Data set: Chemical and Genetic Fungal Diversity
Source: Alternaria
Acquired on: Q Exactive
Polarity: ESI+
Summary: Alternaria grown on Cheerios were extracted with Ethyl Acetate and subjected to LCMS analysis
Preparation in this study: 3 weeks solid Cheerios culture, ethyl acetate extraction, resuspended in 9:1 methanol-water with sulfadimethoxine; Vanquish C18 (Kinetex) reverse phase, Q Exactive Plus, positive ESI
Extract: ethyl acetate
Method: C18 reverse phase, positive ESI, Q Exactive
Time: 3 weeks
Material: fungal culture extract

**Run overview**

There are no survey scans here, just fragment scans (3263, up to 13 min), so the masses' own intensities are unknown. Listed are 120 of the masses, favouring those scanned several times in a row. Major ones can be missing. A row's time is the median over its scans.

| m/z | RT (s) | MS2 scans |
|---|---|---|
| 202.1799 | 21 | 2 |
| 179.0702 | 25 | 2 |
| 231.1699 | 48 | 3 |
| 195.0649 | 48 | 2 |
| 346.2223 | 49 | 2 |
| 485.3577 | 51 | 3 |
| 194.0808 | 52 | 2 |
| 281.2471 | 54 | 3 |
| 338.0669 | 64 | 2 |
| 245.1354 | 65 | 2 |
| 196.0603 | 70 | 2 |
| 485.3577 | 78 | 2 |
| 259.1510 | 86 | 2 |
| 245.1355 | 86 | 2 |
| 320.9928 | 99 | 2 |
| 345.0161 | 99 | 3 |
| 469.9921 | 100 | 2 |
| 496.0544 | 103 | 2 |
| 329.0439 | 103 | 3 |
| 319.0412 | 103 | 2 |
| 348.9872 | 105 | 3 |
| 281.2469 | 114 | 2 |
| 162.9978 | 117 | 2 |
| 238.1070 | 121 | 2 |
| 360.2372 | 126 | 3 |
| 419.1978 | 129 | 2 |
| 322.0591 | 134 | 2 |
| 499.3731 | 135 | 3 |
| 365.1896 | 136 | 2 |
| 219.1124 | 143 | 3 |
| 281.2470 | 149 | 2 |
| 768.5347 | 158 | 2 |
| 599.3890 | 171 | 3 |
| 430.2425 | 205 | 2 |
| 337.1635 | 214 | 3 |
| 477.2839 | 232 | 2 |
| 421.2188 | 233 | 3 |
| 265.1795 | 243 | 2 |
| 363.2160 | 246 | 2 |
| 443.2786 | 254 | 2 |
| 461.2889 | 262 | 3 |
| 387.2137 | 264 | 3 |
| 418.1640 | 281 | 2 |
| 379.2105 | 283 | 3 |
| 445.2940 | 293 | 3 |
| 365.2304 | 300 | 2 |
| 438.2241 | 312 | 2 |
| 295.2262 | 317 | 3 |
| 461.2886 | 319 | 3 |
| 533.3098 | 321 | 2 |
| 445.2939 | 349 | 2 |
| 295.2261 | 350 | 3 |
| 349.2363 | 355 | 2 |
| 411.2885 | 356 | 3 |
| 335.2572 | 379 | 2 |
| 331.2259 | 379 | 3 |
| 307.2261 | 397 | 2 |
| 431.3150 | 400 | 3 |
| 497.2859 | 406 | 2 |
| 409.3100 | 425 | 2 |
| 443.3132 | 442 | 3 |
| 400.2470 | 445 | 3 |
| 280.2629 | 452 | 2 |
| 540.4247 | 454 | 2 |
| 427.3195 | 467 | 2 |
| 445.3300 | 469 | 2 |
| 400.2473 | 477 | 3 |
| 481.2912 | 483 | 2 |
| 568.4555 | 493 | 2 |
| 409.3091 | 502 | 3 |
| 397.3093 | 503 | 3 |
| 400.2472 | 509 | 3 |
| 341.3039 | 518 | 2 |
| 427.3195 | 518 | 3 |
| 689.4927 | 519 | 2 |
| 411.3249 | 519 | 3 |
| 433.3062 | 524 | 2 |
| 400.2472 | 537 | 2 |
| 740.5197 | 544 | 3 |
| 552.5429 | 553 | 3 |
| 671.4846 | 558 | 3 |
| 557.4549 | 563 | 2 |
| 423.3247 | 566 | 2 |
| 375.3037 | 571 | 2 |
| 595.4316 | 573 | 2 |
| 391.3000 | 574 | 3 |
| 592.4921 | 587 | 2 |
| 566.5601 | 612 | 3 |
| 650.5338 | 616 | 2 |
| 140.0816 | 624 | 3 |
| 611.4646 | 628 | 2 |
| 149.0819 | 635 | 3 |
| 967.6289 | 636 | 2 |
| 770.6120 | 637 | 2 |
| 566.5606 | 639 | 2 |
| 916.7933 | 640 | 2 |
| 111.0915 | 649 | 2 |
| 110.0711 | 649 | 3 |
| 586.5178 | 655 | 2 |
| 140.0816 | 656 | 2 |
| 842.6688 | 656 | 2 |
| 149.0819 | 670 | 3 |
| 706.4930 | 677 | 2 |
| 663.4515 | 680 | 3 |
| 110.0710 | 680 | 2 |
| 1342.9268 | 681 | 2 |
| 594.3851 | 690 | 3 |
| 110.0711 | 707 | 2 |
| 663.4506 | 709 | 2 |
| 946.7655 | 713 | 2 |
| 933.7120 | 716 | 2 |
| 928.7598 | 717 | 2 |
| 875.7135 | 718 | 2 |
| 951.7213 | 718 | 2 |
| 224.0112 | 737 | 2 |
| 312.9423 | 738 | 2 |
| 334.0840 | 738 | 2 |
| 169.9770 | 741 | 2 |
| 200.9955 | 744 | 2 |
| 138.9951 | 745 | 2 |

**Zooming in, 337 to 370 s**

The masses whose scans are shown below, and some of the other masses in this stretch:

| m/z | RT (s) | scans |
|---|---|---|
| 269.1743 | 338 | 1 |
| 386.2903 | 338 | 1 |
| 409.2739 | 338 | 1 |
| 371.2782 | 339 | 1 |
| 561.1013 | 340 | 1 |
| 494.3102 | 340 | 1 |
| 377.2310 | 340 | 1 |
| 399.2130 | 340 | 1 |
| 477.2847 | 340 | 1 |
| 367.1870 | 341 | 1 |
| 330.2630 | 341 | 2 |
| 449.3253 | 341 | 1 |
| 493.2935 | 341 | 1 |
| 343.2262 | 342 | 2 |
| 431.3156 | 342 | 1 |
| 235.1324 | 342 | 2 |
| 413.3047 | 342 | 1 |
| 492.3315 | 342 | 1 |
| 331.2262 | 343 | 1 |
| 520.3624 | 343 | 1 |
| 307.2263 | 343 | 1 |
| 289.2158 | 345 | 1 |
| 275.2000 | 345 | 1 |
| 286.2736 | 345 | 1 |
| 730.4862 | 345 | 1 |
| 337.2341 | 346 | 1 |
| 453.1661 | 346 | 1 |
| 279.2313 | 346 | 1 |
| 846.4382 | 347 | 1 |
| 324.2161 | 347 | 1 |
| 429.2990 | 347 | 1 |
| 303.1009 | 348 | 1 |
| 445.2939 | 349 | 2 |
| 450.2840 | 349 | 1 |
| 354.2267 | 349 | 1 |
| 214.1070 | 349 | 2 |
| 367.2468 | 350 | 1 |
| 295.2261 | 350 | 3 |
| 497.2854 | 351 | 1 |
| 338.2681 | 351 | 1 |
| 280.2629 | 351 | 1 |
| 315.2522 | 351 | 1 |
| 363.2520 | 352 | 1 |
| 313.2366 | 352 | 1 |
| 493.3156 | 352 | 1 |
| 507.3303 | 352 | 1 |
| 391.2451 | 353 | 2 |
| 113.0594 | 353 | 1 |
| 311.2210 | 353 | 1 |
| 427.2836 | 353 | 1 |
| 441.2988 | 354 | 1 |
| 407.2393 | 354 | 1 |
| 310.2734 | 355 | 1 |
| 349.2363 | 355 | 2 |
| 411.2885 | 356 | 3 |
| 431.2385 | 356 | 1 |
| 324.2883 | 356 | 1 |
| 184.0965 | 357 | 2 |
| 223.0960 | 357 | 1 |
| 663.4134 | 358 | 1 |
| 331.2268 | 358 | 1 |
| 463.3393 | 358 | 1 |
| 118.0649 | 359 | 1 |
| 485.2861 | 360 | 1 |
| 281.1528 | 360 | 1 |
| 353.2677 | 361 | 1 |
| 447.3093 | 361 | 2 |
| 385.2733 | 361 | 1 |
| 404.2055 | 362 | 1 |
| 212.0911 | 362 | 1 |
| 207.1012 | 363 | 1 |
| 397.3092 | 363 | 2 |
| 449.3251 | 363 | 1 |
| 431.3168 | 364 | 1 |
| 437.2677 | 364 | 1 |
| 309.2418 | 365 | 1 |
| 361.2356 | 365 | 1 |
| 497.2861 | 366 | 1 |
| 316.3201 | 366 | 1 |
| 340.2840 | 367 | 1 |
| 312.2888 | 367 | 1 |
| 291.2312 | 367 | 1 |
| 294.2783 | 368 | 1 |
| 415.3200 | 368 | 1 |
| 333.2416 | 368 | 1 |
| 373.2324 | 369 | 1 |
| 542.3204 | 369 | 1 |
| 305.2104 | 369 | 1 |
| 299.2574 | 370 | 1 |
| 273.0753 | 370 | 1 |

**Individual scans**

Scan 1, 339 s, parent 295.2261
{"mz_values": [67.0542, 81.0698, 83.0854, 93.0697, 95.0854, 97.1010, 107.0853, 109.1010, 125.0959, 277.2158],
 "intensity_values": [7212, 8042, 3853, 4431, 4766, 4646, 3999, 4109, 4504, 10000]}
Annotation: Peaks explained: 277.2158 C18H29O2+, 81.0698 C6H9+, 67.0542 C5H7+. The ion is C18H31O3+.

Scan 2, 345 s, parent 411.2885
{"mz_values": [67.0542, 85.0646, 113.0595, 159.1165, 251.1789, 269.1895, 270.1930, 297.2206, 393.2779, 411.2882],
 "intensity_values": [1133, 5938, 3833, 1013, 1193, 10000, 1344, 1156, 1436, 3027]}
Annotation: Fragment formulas: 393.2779 C27H37O2+, 269.1895 C19H25O+, 113.0595 C6H9O2+, 85.0646 C5H9O+. The ion is C27H39O3+. Likely class: Steroids and steroid derivatives.

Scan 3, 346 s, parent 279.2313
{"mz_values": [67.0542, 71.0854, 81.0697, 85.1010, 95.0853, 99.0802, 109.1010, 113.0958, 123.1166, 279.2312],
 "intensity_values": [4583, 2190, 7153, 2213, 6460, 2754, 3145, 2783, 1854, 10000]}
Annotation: Peaks explained: 113.0958 C7H13O+, 109.1010 C8H13+, 99.0802 C6H11O+, 95.0853 C7H11+, 81.0697 C6H9+, 67.0542 C5H7+. The ion is C18H31O2+. Likely class: Fatty Acyls.

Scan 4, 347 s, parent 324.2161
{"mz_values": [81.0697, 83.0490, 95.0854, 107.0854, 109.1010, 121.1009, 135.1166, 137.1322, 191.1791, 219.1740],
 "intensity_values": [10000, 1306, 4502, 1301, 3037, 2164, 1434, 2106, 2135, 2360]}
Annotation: Fragment formulas: 95.0854 C7H11+, 81.0697 C6H9+. The ion is C18H30NO4+.

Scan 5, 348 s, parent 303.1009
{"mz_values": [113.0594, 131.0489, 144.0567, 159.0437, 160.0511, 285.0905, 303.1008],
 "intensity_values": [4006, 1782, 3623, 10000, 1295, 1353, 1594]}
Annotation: Fragments: 285.0905 C20H13O2+, 159.0437 C10H7O2+, 131.0489 C9H7O+. Likely formula C20H14O3 ([M+H]+, ion C20H15O3+).
Structure candidates for C20H14O3 [M+H]+, most likely first:
  1-(2-hydroxynaphthalen-1-yl)naphthalene-2,7-diol, Oc1ccc2ccc(O)c(-c3c(O)ccc4ccccc34)c2c1 6%
  5-(5-hydroxynaphthalen-1-yl)oxynaphthalen-1-ol, Oc1cccc2c(Oc3cccc4c(O)cccc34)cccc12 5%
  1-(2-hydroxynaphthalen-1-yl)naphthalene-2,6-diol, Oc1ccc2c(-c3c(O)ccc4ccccc34)c(O)ccc2c1 (in silico) 3%
  other 86%

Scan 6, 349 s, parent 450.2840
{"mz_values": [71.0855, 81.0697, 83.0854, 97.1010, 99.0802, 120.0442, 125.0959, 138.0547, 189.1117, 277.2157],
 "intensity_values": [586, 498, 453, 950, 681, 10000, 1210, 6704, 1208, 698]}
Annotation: Peaks explained: 138.0547 C7H8NO2+, 120.0442 C7H6NO+. Likely formula C25H39NO6 ([M+H]+, ion C25H40NO6+).

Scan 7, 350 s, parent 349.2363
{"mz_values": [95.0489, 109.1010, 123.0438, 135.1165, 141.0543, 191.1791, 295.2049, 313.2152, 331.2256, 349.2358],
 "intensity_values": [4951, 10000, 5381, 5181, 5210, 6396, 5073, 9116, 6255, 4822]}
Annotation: Fragment formulas: 331.2256 C21H31O3+, 313.2152 C21H29O2+, 191.1791 C14H23+, 109.1010 C8H13+. The ion is C21H33O4+. Likely class: Prenol lipids.

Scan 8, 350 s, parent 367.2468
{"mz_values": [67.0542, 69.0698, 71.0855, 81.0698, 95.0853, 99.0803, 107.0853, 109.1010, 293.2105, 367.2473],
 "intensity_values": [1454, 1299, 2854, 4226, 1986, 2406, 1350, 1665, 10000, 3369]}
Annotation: Fragment formulas: 293.2105 C18H29O3+, 109.1010 C8H13+, 99.0803 C6H11O+, 95.0853 C7H11+, 81.0698 C6H9+, 71.0855 C5H11+. The ion is C21H35O5+.

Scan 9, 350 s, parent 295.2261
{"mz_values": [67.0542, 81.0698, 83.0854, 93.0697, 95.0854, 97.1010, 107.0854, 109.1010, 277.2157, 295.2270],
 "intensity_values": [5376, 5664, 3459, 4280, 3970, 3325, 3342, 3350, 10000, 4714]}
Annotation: Fragments: 277.2157 C18H29O2+, 81.0698 C6H9+. The ion is C18H31O3+.

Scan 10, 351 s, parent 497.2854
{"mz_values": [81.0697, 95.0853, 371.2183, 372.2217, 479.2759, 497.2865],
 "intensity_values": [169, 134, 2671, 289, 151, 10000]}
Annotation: Peaks explained: 479.2759 C28H40NaO5+, 371.2183 C21H32NaO4+, 81.0697 C6H9+. Likely formula C28H42O6 ([M+Na]+, ion C28H42NaO6+).

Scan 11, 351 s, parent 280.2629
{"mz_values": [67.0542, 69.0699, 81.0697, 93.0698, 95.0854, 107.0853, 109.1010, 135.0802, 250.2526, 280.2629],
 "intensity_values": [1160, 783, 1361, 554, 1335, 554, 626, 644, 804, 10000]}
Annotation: Assigned product ions: 250.2526 C17H32N+, 95.0854 C7H11+, 81.0697 C6H9+, 67.0542 C5H7+. The ion is C18H34NO+.

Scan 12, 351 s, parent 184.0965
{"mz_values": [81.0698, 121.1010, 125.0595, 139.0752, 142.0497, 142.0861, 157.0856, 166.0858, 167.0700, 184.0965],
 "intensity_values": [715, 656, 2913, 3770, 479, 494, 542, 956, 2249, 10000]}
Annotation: Peaks explained: 139.0752 C8H11O2+, 125.0595 C7H9O2+. The ion is C9H14NO3+.

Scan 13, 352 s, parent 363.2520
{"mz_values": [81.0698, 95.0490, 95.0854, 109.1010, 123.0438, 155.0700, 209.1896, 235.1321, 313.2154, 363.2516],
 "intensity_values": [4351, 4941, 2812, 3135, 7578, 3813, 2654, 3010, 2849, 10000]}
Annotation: Assigned product ions: 155.0700 C8H11O3+, 123.0438 C7H7O2+, 95.0490 C6H7O+, 81.0698 C6H9+. The ion is C22H35O4+. Likely class: Prenol lipids.

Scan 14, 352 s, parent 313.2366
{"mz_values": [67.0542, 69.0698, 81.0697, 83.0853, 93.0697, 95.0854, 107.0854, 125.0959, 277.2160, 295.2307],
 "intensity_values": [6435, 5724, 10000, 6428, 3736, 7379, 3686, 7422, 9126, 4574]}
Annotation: Assigned product ions: 277.2160 C18H29O2+, 125.0959 C8H13O+, 95.0854 C7H11+, 83.0853 C6H11+, 81.0697 C6H9+, 67.0542 C5H7+. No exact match. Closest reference: FA 18:2;O3 ([M+H-H2O]+ 311.2217), shifted by +2.0157 (+H2). Ion formula C18H33O4+. The formula is firmer than the structure.

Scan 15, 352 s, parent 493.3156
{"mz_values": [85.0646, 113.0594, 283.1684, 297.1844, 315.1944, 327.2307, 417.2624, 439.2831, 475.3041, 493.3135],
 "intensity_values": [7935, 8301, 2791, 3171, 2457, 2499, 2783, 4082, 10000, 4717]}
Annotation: Ion formula probably C28H45O7+. This ion alone may not settle the call.

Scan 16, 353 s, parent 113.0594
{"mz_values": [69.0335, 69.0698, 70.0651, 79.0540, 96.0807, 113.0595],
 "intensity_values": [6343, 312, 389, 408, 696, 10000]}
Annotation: The ion is C6H9O2+.
Structure candidates for C6H10O3 [M+H-H2O]+, most likely first:
  (Hydroxyethyl)methacrylate, C=C(C)C(=O)OCCO 39%
  other 61%

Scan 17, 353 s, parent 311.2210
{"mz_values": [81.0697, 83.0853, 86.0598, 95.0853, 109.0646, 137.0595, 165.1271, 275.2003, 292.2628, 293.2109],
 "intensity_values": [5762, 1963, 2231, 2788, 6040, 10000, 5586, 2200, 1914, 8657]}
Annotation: Fragment formulas: 293.2109 C18H29O3+, 165.1271 C11H17O+, 137.0595 C8H9O2+, 109.0646 C7H9O+, 95.0853 C7H11+, 81.0697 C6H9+. The ion is C18H31O4+.

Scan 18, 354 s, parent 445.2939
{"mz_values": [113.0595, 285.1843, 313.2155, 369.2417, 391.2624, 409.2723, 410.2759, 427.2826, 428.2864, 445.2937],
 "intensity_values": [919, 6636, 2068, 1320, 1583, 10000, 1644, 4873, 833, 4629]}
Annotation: Assigned product ions: 427.2826 C27H39O4+, 409.2723 C27H37O3+, 285.1843 C19H25O2+. The ion is C27H41O5+. Likely class: Steroids and steroid derivatives.

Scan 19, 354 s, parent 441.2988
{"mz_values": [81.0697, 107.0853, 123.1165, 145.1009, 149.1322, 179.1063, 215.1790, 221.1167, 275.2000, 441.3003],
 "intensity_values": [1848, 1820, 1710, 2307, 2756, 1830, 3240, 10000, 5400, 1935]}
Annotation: Assigned ions: 275.2000 C18H27O2+, 221.1167 C13H17O3+, 215.1790 C16H23+. The ion is C28H41O4+.

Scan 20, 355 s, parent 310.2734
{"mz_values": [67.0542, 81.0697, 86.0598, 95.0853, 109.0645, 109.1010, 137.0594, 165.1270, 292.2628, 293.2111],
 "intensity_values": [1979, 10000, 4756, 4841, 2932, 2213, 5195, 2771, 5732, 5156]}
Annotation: Assigned product ions: 292.2628 C19H34NO+, 81.0697 C6H9+. The ion is C19H36NO2+.

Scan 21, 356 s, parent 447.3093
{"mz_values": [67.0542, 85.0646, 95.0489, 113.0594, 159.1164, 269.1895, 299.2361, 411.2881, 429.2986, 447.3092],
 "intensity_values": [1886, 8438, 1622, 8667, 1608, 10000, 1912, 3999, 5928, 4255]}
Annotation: Assigned ions: 269.1895 C19H25O+, 113.0594 C6H9O2+, 85.0646 C5H9O+. The ion is C27H43O5+. Likely class: Steroids and steroid derivatives.

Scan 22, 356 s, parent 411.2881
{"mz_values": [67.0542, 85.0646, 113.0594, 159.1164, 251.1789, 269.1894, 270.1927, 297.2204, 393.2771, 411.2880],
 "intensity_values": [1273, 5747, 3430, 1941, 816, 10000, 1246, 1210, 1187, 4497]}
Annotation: Fragments: 297.2204 C21H29O+, 269.1894 C19H25O+, 159.1164 C12H15+, 113.0594 C6H9O2+, 85.0646 C5H9O+, 67.0542 C5H7+. The ion is C27H39O3+. Likely class: Steroids and steroid derivatives.

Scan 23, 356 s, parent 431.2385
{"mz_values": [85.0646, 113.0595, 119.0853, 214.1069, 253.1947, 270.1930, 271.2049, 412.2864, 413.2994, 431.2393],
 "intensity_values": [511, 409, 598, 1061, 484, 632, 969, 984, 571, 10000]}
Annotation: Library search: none. Formula: undetermined. Small ions: 119.0853 C9H11+, 113.0595 C6H9O2+, 85.0646 C5H9O+.

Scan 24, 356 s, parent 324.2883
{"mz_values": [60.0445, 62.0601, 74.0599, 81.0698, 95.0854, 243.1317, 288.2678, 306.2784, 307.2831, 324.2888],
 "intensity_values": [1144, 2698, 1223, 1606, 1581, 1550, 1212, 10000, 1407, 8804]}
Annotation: Assigned product ions: 306.2784 C20H36NO+, 95.0854 C7H11+, 81.0698 C6H9+, 62.0601 C2H8NO+. The ion is C20H38NO2+.

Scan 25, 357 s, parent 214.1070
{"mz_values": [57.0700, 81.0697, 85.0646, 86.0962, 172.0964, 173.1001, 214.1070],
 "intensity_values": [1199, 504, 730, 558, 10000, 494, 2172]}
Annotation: Assigned product ions: 172.0964 C8H14NO3+, 86.0962 C5H12N+, 85.0646 C5H9O+, 57.0700 C4H9+. The ion is C10H16NO4+.

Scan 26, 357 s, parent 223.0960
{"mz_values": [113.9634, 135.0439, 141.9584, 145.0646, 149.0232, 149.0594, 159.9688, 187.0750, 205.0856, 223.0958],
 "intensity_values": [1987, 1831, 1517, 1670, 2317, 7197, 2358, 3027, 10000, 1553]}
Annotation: Fragment formulas: 205.0856 C12H13O3+, 187.0750 C12H11O2+, 149.0594 C9H9O2+, 149.0232 C8H5O3+, 145.0646 C10H9O+, 135.0439 C8H7O2+. Likely formula C12H14O4 ([M+H]+, ion C12H15O4+).

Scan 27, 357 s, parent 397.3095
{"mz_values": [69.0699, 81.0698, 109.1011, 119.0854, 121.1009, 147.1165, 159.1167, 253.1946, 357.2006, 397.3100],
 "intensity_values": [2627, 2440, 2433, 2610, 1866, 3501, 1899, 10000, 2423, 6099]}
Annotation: Assigned product ions: 253.1946 C19H25+, 147.1165 C11H15+. The ion is C27H41O2+.

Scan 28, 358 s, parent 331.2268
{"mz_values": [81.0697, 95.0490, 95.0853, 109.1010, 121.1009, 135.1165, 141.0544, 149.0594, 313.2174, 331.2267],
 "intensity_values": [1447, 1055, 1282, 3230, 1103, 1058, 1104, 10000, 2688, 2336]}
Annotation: Fragments: 149.0594 C9H9O2+, 109.1010 C8H13+, 95.0853 C7H11+, 81.0697 C6H9+. The ion is C21H31O3+. Likely class: Prenol lipids.

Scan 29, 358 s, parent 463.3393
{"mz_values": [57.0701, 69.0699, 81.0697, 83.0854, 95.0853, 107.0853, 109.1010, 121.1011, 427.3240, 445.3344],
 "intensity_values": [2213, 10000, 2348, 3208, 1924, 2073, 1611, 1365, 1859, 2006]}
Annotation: Fragments: 83.0854 C6H11+, 69.0699 C5H9+. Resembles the [M+H]+ spectrum of Ergosterol peroxide (CC(C)C(C)C=CC(C)C1CCC2C1(C)CCC1C23C=CC2(CC(O)CCC12C)OO3, m/z 429.3363); the precursor differs by +H2O2. That gives C28H46O5 ([M+H]+). Treat the relationship as a lead only.

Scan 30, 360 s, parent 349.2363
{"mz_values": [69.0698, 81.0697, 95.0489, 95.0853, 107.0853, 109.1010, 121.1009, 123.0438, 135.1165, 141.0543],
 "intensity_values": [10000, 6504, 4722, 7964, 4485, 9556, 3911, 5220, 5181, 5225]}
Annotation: Likely formula C21H32O4 ([M+H]+, ion C21H33O4+). Likely class: Prenol lipids.

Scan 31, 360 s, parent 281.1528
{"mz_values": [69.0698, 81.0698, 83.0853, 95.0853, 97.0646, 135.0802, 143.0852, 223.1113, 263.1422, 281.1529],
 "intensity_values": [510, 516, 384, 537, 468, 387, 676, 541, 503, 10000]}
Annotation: Fragment formulas: 223.1113 C16H15O+, 143.0852 C11H11+. The ion is C19H21O2+.

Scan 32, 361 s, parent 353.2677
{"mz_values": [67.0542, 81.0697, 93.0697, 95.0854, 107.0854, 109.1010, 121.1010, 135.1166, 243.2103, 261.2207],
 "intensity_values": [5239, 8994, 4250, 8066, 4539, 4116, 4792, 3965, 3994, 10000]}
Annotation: Fragment formulas: 261.2207 C18H29O+, 95.0854 C7H11+, 81.0697 C6H9+, 67.0542 C5H7+. Lipid MG 18:3 (C21H36O4, [M+H]+); chains and positions are not fixed.

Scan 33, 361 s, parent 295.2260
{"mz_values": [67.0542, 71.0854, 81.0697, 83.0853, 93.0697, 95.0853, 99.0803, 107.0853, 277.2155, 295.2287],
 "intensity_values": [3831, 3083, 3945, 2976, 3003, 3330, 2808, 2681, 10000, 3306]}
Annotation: Assigned ions: 277.2155 C18H29O2+, 81.0697 C6H9+, 67.0542 C5H7+. The ion is C18H31O3+.

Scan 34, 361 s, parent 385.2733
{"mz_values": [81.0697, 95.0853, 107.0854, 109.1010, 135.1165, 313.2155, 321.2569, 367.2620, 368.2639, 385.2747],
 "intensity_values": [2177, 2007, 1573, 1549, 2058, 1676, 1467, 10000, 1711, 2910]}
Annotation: Assigned ions: 367.2620 C25H35O2+, 135.1165 C10H15+, 95.0853 C7H11+, 81.0697 C6H9+. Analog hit: Methyl Deoxycholate | COC(=O)CCC(C)C1CCC2C3CCC4CC(O)CCC4(C)C3CC(O)C12C | [M+H-H2O]+ | delta -4.0313 | -H4. That gives C25H37O3+. The link is tentative.

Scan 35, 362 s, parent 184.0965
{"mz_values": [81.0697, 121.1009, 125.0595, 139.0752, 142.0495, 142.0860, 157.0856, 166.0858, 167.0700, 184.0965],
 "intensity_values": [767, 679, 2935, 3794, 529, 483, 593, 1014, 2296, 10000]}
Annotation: Assigned product ions: 167.0700 C9H11O3+, 139.0752 C8H11O2+, 125.0595 C7H9O2+. Likely formula C9H13NO3 ([M+H]+, ion C9H14NO3+).
Structure candidates for C9H13NO3 [M+H]+, most likely first:
  3-Aipta, CC(=O)C1=C(O)C(C(C)C)NC1=O 15%
  other 85%

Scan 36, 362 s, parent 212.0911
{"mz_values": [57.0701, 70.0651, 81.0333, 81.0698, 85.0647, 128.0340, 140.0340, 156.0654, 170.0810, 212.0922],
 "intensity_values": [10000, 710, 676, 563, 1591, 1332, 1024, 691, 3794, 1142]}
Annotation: Assigned ions: 170.0810 C8H12NO3+, 85.0647 C5H9O+, 57.0701 C4H9+. The ion is C10H14NO4+.

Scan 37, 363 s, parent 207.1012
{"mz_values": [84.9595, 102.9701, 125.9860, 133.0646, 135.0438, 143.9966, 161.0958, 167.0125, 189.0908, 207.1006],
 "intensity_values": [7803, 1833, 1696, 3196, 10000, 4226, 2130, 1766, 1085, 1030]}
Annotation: Fragments: 161.0958 C11H13O+, 135.0438 C8H7O2+, 133.0646 C9H9O+. The ion is C12H15O3+.

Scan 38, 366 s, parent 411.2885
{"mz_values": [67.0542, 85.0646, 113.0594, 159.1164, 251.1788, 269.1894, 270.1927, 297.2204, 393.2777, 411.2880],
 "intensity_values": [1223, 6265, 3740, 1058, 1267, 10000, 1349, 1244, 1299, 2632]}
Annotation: The ion is C27H39O3+. Likely class: Steroids and steroid derivatives.

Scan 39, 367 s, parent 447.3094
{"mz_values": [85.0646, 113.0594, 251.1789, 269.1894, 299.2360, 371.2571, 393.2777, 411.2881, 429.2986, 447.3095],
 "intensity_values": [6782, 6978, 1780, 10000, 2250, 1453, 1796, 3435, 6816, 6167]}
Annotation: The ion is C27H43O5+. Likely class: Steroids and steroid derivatives.

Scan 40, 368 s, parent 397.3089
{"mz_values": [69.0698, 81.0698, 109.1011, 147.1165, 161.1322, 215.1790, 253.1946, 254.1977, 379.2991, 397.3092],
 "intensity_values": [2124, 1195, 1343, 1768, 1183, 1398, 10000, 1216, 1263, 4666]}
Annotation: Fragments: 253.1946 C19H25+, 215.1790 C16H23+, 147.1165 C11H15+, 69.0698 C5H9+. The ion is C27H41O2+.

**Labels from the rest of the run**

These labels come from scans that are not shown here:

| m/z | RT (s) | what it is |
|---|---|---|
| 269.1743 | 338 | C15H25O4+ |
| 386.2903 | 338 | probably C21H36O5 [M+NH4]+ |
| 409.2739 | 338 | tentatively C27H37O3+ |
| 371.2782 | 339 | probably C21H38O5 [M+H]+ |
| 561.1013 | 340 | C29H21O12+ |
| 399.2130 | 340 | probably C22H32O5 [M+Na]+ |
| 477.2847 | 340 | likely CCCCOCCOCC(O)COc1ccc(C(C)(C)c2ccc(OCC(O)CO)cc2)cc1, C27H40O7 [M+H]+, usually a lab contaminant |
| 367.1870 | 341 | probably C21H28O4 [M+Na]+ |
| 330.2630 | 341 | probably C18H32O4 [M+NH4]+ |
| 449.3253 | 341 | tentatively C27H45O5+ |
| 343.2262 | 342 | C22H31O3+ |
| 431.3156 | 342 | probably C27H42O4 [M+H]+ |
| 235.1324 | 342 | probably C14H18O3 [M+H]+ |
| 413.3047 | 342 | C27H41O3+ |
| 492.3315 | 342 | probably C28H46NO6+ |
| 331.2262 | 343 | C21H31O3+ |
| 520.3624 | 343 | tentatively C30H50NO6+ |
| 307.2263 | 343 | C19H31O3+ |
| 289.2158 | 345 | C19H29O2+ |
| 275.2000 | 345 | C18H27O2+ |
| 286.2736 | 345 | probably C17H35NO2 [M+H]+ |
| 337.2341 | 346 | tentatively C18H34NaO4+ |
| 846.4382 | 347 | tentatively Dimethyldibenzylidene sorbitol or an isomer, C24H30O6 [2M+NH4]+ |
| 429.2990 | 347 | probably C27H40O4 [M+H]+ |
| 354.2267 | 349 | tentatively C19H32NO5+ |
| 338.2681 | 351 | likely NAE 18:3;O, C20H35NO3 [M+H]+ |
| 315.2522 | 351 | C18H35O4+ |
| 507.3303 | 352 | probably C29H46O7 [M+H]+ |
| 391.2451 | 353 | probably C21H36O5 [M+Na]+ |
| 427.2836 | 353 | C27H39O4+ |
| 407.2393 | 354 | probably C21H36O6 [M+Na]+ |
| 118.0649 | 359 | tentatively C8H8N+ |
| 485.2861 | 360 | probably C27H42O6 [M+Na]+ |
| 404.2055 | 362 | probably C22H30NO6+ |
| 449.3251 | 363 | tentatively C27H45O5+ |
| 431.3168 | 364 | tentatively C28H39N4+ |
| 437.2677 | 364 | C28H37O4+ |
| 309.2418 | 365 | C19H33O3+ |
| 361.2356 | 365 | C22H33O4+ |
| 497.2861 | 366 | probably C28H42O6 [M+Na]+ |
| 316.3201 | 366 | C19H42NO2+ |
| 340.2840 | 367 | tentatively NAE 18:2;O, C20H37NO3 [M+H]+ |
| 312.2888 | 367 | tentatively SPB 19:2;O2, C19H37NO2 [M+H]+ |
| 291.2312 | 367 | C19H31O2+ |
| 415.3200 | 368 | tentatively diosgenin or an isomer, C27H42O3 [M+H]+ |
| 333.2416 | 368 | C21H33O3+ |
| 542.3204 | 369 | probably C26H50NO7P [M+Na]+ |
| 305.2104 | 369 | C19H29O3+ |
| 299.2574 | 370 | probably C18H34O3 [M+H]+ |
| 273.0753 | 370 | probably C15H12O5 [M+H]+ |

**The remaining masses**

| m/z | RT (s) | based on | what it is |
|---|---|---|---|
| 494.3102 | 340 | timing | probably [M+NH4]+ of the molecule that gives 477.2847 (C27H40O7), usually a lab contaminant |
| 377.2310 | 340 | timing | probably [M+H]+ of the molecule that gives 399.2130 (C22H32O5) |
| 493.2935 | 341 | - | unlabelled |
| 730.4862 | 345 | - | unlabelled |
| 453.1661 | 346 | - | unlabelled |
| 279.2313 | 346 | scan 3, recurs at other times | C18H31O2+ (perhaps background, or a peak's tail) |
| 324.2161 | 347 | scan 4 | C18H30NO4+ |
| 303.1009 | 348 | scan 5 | probably C20H14O3 [M+H]+ |
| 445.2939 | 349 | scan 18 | C27H41O5+ |
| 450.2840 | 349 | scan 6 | probably C25H39NO6 [M+H]+ |
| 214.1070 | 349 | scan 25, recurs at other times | C10H16NO4+ (perhaps background, or a peak's tail) |
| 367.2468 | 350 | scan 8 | C21H35O5+ |
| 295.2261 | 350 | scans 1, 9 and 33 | C18H31O3+ |
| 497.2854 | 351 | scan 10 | probably C28H42O6 [M+Na]+ |
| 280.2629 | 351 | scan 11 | C18H34NO+ |
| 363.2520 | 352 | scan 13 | C22H35O4+ |
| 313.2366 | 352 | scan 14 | C18H33O4+ |
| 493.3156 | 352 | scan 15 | tentatively C28H45O7+ |
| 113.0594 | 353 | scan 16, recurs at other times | C6H9O2+ (perhaps background, or a peak's tail) |
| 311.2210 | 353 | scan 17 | C18H31O4+ |
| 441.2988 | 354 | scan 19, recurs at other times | C28H41O4+ (perhaps background, or a peak's tail) |
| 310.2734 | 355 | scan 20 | C19H36NO2+ |
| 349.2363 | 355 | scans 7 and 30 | probably C21H32O4 [M+H]+ |
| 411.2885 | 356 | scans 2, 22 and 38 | C27H39O3+ |
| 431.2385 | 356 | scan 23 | unlabelled |
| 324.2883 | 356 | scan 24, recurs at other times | C20H38NO2+ (perhaps background, or a peak's tail) |
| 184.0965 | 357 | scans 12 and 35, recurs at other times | probably C9H13NO3 [M+H]+ (perhaps background, or a peak's tail) |
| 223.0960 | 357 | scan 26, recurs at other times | probably C12H14O4 [M+H]+ (perhaps background, or a peak's tail) |
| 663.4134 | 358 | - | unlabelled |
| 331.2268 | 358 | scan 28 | C21H31O3+ |
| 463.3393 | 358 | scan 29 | probably C28H46O5 [M+H]+ |
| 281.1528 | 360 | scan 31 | C19H21O2+ |
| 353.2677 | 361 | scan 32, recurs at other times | MG 18:3, C21H36O4 [M+H]+ (perhaps background, or a peak's tail) |
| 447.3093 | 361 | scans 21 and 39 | C27H43O5+ |
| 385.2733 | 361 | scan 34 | C25H37O3+ |
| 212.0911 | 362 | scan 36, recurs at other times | C10H14NO4+ (perhaps background, or a peak's tail) |
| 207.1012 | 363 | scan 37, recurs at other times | C12H15O3+ (perhaps background, or a peak's tail) |
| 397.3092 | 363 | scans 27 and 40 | C27H41O2+ |
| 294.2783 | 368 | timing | probably [M+H-H2O]+ of the molecule that gives 312.2888 (tentatively SPB 19:2;O2) |
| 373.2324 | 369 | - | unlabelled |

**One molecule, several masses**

- At 340 s, 2 masses probably come from one molecule, C22H32O5: 399.2130 [M+Na]+ and 377.2310 [M+H]+.
- At 340 s, 2 masses probably come from one molecule, likely CCCCOCCOCC(O)COc1ccc(C(C)(C)c2ccc(OCC(O)CO)cc2)cc1 (C27H40O7), usually a lab contaminant: 477.2847 [M+H]+ and 494.3102 [M+NH4]+.
- At 367 s, 2 masses probably come from one molecule, tentatively SPB 19:2;O2 (C19H37NO2): 312.2888 [M+H]+ and 294.2783 [M+H-H2O]+.